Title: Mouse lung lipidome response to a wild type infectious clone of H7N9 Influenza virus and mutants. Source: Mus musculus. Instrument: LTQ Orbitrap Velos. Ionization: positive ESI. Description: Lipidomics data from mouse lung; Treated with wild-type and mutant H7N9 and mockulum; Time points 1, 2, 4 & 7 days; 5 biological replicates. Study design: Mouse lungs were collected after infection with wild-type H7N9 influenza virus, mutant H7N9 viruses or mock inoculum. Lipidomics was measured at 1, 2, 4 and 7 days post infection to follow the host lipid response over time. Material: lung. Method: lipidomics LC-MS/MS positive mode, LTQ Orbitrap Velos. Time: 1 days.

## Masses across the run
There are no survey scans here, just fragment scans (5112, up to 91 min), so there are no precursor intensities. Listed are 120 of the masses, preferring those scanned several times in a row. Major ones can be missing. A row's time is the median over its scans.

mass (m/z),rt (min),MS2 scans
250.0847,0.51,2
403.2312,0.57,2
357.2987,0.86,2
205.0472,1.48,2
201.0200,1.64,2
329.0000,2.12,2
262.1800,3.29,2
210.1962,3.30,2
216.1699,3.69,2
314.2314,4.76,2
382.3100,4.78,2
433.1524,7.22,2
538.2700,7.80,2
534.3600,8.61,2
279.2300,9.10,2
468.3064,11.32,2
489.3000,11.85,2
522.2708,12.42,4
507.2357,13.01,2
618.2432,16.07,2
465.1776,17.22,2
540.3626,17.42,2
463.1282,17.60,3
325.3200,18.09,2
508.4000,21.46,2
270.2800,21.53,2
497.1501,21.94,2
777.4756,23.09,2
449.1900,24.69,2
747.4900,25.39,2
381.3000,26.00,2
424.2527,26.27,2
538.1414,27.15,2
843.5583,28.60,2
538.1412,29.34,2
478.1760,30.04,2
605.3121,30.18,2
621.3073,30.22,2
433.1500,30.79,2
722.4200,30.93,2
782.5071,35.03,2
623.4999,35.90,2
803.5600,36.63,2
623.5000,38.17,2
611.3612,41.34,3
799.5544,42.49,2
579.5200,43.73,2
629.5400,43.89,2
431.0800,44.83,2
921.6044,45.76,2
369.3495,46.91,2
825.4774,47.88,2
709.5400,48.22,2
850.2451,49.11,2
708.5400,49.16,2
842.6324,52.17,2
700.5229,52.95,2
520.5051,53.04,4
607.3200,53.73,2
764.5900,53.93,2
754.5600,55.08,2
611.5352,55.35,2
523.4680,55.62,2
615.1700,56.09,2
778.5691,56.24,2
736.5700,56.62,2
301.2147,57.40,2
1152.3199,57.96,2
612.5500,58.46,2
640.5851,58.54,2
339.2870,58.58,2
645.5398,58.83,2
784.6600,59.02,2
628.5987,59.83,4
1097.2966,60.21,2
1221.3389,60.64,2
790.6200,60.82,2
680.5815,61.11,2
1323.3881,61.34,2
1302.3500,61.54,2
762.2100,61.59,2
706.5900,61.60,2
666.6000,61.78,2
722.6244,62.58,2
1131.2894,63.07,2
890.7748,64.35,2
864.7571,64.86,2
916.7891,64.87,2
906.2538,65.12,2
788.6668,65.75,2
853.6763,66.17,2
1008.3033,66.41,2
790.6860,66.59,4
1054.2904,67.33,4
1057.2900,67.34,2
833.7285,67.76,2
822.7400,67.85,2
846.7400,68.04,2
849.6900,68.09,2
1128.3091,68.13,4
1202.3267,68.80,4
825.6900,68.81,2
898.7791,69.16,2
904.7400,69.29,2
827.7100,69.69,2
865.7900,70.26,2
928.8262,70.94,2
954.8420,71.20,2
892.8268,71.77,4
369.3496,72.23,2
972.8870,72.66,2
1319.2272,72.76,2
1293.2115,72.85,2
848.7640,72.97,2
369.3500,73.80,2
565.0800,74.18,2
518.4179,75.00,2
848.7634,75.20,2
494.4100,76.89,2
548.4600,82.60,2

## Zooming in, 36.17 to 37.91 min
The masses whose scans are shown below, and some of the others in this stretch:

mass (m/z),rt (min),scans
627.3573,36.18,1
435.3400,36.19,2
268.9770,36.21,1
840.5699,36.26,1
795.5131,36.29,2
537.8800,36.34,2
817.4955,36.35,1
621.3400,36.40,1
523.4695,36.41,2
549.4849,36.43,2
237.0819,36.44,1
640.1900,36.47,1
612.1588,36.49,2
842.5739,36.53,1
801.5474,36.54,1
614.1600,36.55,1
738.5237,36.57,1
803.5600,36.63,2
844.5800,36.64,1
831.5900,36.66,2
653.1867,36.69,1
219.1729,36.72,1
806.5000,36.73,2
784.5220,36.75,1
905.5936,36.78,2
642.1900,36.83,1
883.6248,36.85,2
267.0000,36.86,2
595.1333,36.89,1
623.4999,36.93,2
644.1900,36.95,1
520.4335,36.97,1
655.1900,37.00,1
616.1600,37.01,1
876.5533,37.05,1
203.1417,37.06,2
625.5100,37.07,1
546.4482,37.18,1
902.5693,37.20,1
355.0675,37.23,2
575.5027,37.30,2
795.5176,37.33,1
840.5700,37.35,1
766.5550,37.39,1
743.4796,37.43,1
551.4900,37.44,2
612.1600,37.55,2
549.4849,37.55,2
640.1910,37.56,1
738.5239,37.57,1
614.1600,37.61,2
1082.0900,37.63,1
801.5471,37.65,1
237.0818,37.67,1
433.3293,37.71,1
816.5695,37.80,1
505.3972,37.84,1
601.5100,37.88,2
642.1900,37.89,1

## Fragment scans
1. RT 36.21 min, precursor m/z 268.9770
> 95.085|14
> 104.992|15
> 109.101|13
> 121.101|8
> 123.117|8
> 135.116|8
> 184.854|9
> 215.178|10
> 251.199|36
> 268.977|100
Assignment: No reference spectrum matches. No formula scored well.

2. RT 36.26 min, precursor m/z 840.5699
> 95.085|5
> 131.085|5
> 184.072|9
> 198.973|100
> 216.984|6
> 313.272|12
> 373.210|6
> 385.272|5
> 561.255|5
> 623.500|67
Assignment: Tentative composition C46H83NO10P+.
Peak assignments: m/z 95.085 C7H11+; m/z 131.085 C10H11+; m/z 184.072 C5H15NO4P+; m/z 313.272 C19H37O3+

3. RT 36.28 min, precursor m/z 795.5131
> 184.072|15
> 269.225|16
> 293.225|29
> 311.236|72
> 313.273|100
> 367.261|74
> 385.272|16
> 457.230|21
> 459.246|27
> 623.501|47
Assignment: C44H76O10P+; most likely C44H77O11P as [M+H-H2O]+. No structure assigned.
Peak assignments: m/z 269.225 C20H29+; m/z 293.225 C22H29+; m/z 311.236 C22H31O+; m/z 313.273 C19H37O3+; m/z 385.272 C25H37O3+; m/z 459.246 C23H40O7P+

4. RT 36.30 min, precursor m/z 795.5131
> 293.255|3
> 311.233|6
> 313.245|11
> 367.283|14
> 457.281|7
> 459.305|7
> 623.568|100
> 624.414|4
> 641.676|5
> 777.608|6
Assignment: C44H76O10P+; most likely C44H77O11P as [M+H-H2O]+. No structure assigned. This scan alone may not settle the call.
Peak assignments: m/z 311.233 C15H36O4P+; m/z 367.283 C22H39O4+; m/z 459.305 C21H48O8P+

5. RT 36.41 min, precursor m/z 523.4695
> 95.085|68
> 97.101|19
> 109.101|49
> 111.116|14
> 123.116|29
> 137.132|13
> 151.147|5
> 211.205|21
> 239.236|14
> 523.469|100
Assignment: Composition C33H63O4+; not identified further.
Peak assignments: m/z 95.085 C7H11+; m/z 97.101 C7H13+; m/z 109.101 C8H13+; m/z 111.116 C8H15+; m/z 123.116 C9H15+; m/z 137.132 C10H17+; m/z 151.147 C11H19+; m/z 211.205 C14H27O+; m/z 239.236 C16H31O+; m/z 523.469 precursor

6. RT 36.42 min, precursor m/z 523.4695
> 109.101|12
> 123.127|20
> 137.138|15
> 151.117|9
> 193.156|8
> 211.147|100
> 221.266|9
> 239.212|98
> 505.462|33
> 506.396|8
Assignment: Tentative composition C33H63O4+. Class: Glycerolipids.
Peak assignments: m/z 109.101 C8H13+; m/z 211.147 C16H19+; m/z 505.462 C33H61O3+ (loss of H2O)

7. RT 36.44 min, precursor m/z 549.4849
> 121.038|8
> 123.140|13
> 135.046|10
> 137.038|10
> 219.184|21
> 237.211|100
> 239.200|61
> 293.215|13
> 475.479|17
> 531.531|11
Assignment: Composition C35H65O4+; not identified further. This scan alone may not settle the call.

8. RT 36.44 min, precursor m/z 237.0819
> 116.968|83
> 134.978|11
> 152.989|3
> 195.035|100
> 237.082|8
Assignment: Likely inorganic or metal-containing ion.

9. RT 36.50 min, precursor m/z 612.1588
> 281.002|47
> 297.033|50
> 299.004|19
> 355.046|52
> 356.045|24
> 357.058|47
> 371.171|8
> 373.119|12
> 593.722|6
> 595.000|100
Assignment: Likely siloxane background ion. This scan alone may not settle the call.

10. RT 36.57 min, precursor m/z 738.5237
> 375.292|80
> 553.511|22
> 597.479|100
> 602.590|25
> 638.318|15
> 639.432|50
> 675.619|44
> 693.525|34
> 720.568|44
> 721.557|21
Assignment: Tentative composition C38H77NO10P+. This scan alone may not settle the call.

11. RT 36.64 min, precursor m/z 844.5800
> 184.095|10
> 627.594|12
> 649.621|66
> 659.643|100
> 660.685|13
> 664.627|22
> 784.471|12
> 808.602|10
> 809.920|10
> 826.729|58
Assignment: Tentative composition C49H83NO8P+. This scan alone may not settle the call.

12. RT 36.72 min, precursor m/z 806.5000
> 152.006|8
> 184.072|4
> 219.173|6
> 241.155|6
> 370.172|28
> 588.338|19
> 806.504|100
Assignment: Tentatively CC(C)Cc1cc(Cn2c(=O)n(Cc3cc(CC(C)C)c(O)c(C(C)(C)C)c3)c(=O)n(Cc3cc(CC(C)C)c(O)c(C(C)(C)C)c3)c2=O)cc(C(C)(C)C)c1O or a related isomer (C48H69N3O6, [M+Na]+). Class: Benzene and substituted derivatives.
Peak assignments: m/z 152.006 C3H3N3NaO3+; m/z 219.173 C15H23O+; m/z 241.155 C15H22NaO+; m/z 370.172 C18H25N3NaO4+; m/z 806.504 precursor

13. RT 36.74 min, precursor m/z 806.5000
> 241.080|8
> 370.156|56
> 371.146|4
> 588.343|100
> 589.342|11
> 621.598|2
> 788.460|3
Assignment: C48H69N3NaO6+; most likely C48H69N3O6 as [M+Na]+. No structure assigned. Class: Benzene and substituted derivatives. This scan alone may not settle the call.
Peak assignments: m/z 241.080 C8H14N2NaO5+

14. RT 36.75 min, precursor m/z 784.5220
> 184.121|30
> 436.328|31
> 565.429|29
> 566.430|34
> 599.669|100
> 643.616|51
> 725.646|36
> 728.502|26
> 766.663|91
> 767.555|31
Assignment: Tentative composition C48H70N3O6+. This ion alone may not settle the call. Some main peaks are unassigned, so the spectrum may be mixed.

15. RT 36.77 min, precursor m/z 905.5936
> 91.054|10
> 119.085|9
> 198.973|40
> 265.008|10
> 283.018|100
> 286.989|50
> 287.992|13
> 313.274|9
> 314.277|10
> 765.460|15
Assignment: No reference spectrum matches. No formula scored well. Small ions: 119.085 C9H11+, 91.054 C7H7+.

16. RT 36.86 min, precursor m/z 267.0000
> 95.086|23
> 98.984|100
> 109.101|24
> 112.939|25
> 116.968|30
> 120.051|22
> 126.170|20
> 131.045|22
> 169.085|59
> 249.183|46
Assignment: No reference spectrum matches. No formula scored well.

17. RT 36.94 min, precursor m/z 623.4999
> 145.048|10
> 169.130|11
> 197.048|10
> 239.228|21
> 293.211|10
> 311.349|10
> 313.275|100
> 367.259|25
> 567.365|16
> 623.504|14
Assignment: Composition C41H67O4+; not identified further. This scan alone may not settle the call.

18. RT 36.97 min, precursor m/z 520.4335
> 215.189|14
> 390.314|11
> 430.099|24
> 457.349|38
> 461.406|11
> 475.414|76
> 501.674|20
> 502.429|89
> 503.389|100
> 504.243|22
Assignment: Tentative composition C32H58NO4+.

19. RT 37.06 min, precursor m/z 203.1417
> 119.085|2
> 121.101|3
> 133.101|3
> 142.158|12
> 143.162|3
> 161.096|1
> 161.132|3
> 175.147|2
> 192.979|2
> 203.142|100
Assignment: Composition C14H19O+; not identified further.

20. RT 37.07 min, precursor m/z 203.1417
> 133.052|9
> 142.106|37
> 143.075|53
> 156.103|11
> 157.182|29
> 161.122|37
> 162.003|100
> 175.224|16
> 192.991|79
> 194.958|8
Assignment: Composition C14H19O+; not identified further. This scan alone may not settle the call. Some main peaks are unassigned, so the spectrum may be mixed.

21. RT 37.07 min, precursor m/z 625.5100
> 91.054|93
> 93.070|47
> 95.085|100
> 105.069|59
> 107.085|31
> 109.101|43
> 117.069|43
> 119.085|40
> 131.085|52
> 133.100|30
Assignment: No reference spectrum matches. Ranked ion formulas (unconfirmed): C36H69N2O6+ 0.24. Small ions: 133.100 C10H13+, 131.085 C10H11+, 119.085 C9H11+, 117.069 C9H9+, 109.101 C8H13+, 107.085 C8H11+, 105.069 C8H9+, 95.085 C7H11+, 93.070 C7H9+, 91.054 C7H7+.

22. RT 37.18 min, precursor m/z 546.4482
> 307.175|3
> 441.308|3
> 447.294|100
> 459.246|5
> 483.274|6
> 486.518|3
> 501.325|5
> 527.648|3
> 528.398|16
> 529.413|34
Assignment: Tentative composition C34H60NO4+. This scan alone may not settle the call. Some main peaks are unassigned, so the spectrum may be mixed.

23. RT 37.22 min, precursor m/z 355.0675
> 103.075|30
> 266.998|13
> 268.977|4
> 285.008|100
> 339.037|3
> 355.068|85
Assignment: Likely siloxane background ion.

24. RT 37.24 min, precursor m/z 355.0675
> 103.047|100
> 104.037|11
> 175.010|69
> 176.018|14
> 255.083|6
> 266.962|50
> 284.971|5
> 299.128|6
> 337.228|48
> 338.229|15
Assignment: Likely siloxane background ion. This scan alone may not settle the call.

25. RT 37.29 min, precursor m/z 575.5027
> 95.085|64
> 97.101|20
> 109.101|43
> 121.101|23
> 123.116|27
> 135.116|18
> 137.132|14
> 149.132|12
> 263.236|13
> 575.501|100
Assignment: C37H67O4+; most likely C37H68O5 as [M+H-H2O]+. No structure assigned.
Peak assignments: m/z 95.085 C7H11+; m/z 97.101 C7H13+; m/z 109.101 C8H13+; m/z 121.101 C9H13+; m/z 123.116 C9H15+; m/z 135.116 C10H15+; m/z 137.132 C10H17+; m/z 149.132 C11H17+; m/z 263.236 C18H31O+; m/z 575.501 precursor

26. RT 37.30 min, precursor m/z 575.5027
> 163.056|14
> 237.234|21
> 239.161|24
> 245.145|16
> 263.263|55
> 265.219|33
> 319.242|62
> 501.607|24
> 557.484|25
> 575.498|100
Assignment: Composition C37H67O4+; not identified further. This scan alone may not settle the call. Some main peaks are unassigned, so the spectrum may be mixed.

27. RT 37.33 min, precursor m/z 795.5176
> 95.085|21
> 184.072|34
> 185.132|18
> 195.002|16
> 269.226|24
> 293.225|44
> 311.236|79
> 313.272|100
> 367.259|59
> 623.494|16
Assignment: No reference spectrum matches. No formula scored well. Small ions: 95.085 C7H11+.

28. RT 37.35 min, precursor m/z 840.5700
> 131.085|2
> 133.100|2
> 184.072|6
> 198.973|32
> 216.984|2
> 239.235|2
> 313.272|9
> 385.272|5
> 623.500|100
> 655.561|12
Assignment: Tentative composition C46H83NO10P+.
Peak assignments: m/z 184.072 C5H15NO4P+; m/z 313.272 C19H37O3+; m/z 385.272 C25H37O3+; m/z 655.561 C43H75O4+

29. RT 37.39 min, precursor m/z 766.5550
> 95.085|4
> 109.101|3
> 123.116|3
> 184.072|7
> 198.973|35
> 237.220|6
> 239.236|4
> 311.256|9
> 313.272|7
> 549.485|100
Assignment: Tentative composition C40H81NO10P+.
Peak assignments: m/z 184.072 C5H15NO4P+; m/z 237.220 C16H29O+; m/z 311.256 C19H35O3+; m/z 313.272 C19H37O3+; m/z 549.485 C35H65O4+

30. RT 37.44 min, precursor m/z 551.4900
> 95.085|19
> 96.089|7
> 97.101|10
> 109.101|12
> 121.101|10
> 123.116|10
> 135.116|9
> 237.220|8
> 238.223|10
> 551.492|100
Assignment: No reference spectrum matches. Ranked ion formulas (unconfirmed): C37H63N2O+ 0.09. Small ions: 135.116 C10H15+, 123.116 C9H15+, 121.101 C9H13+, 109.101 C8H13+, 97.101 C7H13+, 95.085 C7H11+.

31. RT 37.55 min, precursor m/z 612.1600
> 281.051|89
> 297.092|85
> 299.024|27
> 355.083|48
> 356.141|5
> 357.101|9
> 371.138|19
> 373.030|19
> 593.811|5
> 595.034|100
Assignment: Likely siloxane background ion. This scan alone may not settle the call.

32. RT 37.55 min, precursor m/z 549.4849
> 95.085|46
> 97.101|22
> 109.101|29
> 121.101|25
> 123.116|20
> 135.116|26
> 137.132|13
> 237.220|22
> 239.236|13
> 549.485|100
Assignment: Composition C35H65O4+; not identified further. Class: Glycerolipids.
Peak assignments: m/z 95.085 C7H11+; m/z 97.101 C7H13+; m/z 109.101 C8H13+; m/z 121.101 C9H13+; m/z 123.116 C9H15+; m/z 135.116 C10H15+; m/z 137.132 C10H17+; m/z 237.220 C16H29O+; m/z 239.236 C16H31O+; m/z 549.485 precursor

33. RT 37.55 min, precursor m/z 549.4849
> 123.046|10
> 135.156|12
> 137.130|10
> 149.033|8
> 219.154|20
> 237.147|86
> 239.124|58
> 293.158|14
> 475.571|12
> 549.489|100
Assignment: Composition C35H65O4+; not identified further. This scan alone may not settle the call.

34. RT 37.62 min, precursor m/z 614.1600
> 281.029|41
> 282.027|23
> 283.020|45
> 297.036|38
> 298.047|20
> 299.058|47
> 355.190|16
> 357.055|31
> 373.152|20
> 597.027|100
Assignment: Likely siloxane background ion. This scan alone may not settle the call.

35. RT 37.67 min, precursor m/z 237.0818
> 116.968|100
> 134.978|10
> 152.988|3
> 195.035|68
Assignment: Likely inorganic or metal-containing ion.

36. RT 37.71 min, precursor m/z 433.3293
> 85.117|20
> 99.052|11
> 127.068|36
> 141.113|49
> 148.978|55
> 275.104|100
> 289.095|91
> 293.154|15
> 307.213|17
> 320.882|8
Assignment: Tentative composition C27H45O4+. This ion alone may not settle the call. Some main peaks are unassigned, so the spectrum may be mixed.

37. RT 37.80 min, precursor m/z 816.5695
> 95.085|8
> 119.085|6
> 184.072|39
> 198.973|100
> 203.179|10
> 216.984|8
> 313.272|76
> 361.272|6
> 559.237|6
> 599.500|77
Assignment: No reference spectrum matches. No formula scored well. Small ions: 119.085 C9H11+, 95.085 C7H11+.

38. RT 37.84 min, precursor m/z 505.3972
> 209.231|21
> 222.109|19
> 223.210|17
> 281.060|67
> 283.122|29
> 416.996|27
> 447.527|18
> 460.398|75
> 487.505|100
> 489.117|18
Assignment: Tentative composition C30H53N2O4+. This scan alone may not settle the call. Some main peaks are unassigned, so the spectrum may be mixed.

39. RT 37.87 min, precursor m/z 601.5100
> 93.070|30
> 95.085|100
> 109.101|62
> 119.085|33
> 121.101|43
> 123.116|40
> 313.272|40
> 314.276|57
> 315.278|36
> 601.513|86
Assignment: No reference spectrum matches. No formula scored well. Small ions: 123.116 C9H15+, 121.101 C9H13+, 119.085 C9H11+, 109.101 C8H13+, 95.085 C7H11+, 93.070 C7H9+.

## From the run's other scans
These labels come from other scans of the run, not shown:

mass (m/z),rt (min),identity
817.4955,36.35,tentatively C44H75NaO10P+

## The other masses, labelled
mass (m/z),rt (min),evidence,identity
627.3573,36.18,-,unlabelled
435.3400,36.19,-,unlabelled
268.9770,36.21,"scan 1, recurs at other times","unlabelled (perhaps background, or a peak's tail)"
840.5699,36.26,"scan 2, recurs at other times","tentatively C46H83NO10P+ (perhaps background, or a peak's tail)"
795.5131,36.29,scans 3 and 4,probably C44H77O11P [M+H-H2O]+
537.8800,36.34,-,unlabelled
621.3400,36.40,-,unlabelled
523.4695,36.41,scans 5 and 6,C33H63O4+
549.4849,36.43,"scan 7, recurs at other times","probably C35H65O4+ (perhaps background, or a peak's tail)"
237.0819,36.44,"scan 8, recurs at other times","probably an inorganic or metal-containing ion (perhaps background, or a peak's tail)"
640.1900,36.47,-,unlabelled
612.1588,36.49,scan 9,probably a siloxane background ion
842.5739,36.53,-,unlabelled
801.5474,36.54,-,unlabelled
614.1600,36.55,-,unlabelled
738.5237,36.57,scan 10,tentatively C38H77NO10P+
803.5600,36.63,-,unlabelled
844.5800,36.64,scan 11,tentatively C49H83NO8P+
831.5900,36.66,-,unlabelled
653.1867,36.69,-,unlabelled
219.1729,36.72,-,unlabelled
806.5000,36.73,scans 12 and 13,"tentatively CC(C)Cc1cc(Cn2c(=O)n(Cc3cc(CC(C)C)c(O)c(C(C)(C)C)c3)c(=O)n(Cc3cc(CC(C)C)c(O)c(C(C)(C)C)c3)c2=O)cc(C(C)(C)C)c1O or an isomer, C48H69N3O6 [M+Na]+, usually a lab contaminant"
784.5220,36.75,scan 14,tentatively C48H70N3O6+ (the spectrum may be mixed)
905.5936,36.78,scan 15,unlabelled
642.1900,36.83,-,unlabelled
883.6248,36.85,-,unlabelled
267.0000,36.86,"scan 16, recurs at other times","unlabelled (perhaps background, or a peak's tail)"
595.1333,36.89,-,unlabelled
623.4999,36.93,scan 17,probably C41H67O4+
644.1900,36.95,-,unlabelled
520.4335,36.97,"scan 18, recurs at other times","tentatively C32H58NO4+ (perhaps background, or a peak's tail)"
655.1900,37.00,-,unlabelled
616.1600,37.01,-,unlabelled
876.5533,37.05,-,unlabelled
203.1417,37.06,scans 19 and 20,probably C14H19O+
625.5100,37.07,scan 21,unlabelled
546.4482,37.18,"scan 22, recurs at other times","tentatively C34H60NO4+ (the spectrum may be mixed) (perhaps background, or a peak's tail)"
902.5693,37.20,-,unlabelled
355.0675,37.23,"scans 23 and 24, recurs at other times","probably a siloxane background ion (perhaps background, or a peak's tail)"
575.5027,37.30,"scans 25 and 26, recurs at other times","probably C37H68O5 [M+H-H2O]+ (perhaps background, or a peak's tail)"
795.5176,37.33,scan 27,unlabelled
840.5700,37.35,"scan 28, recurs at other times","tentatively C46H83NO10P+ (perhaps background, or a peak's tail)"
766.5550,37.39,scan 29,tentatively C40H81NO10P+
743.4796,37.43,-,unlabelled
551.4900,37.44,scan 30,unlabelled
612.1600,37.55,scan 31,probably a siloxane background ion
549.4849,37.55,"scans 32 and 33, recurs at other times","C35H65O4+ (perhaps background, or a peak's tail)"
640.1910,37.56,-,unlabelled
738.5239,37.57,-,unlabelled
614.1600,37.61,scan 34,probably a siloxane background ion
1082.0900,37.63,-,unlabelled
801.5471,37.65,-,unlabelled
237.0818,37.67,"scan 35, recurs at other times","probably an inorganic or metal-containing ion (perhaps background, or a peak's tail)"
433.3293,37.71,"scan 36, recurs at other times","tentatively C27H45O4+ (the spectrum may be mixed) (perhaps background, or a peak's tail)"
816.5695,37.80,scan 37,unlabelled
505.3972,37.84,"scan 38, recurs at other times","tentatively C30H53N2O4+ (the spectrum may be mixed) (perhaps background, or a peak's tail)"
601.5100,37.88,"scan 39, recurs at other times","unlabelled (perhaps background, or a peak's tail)"
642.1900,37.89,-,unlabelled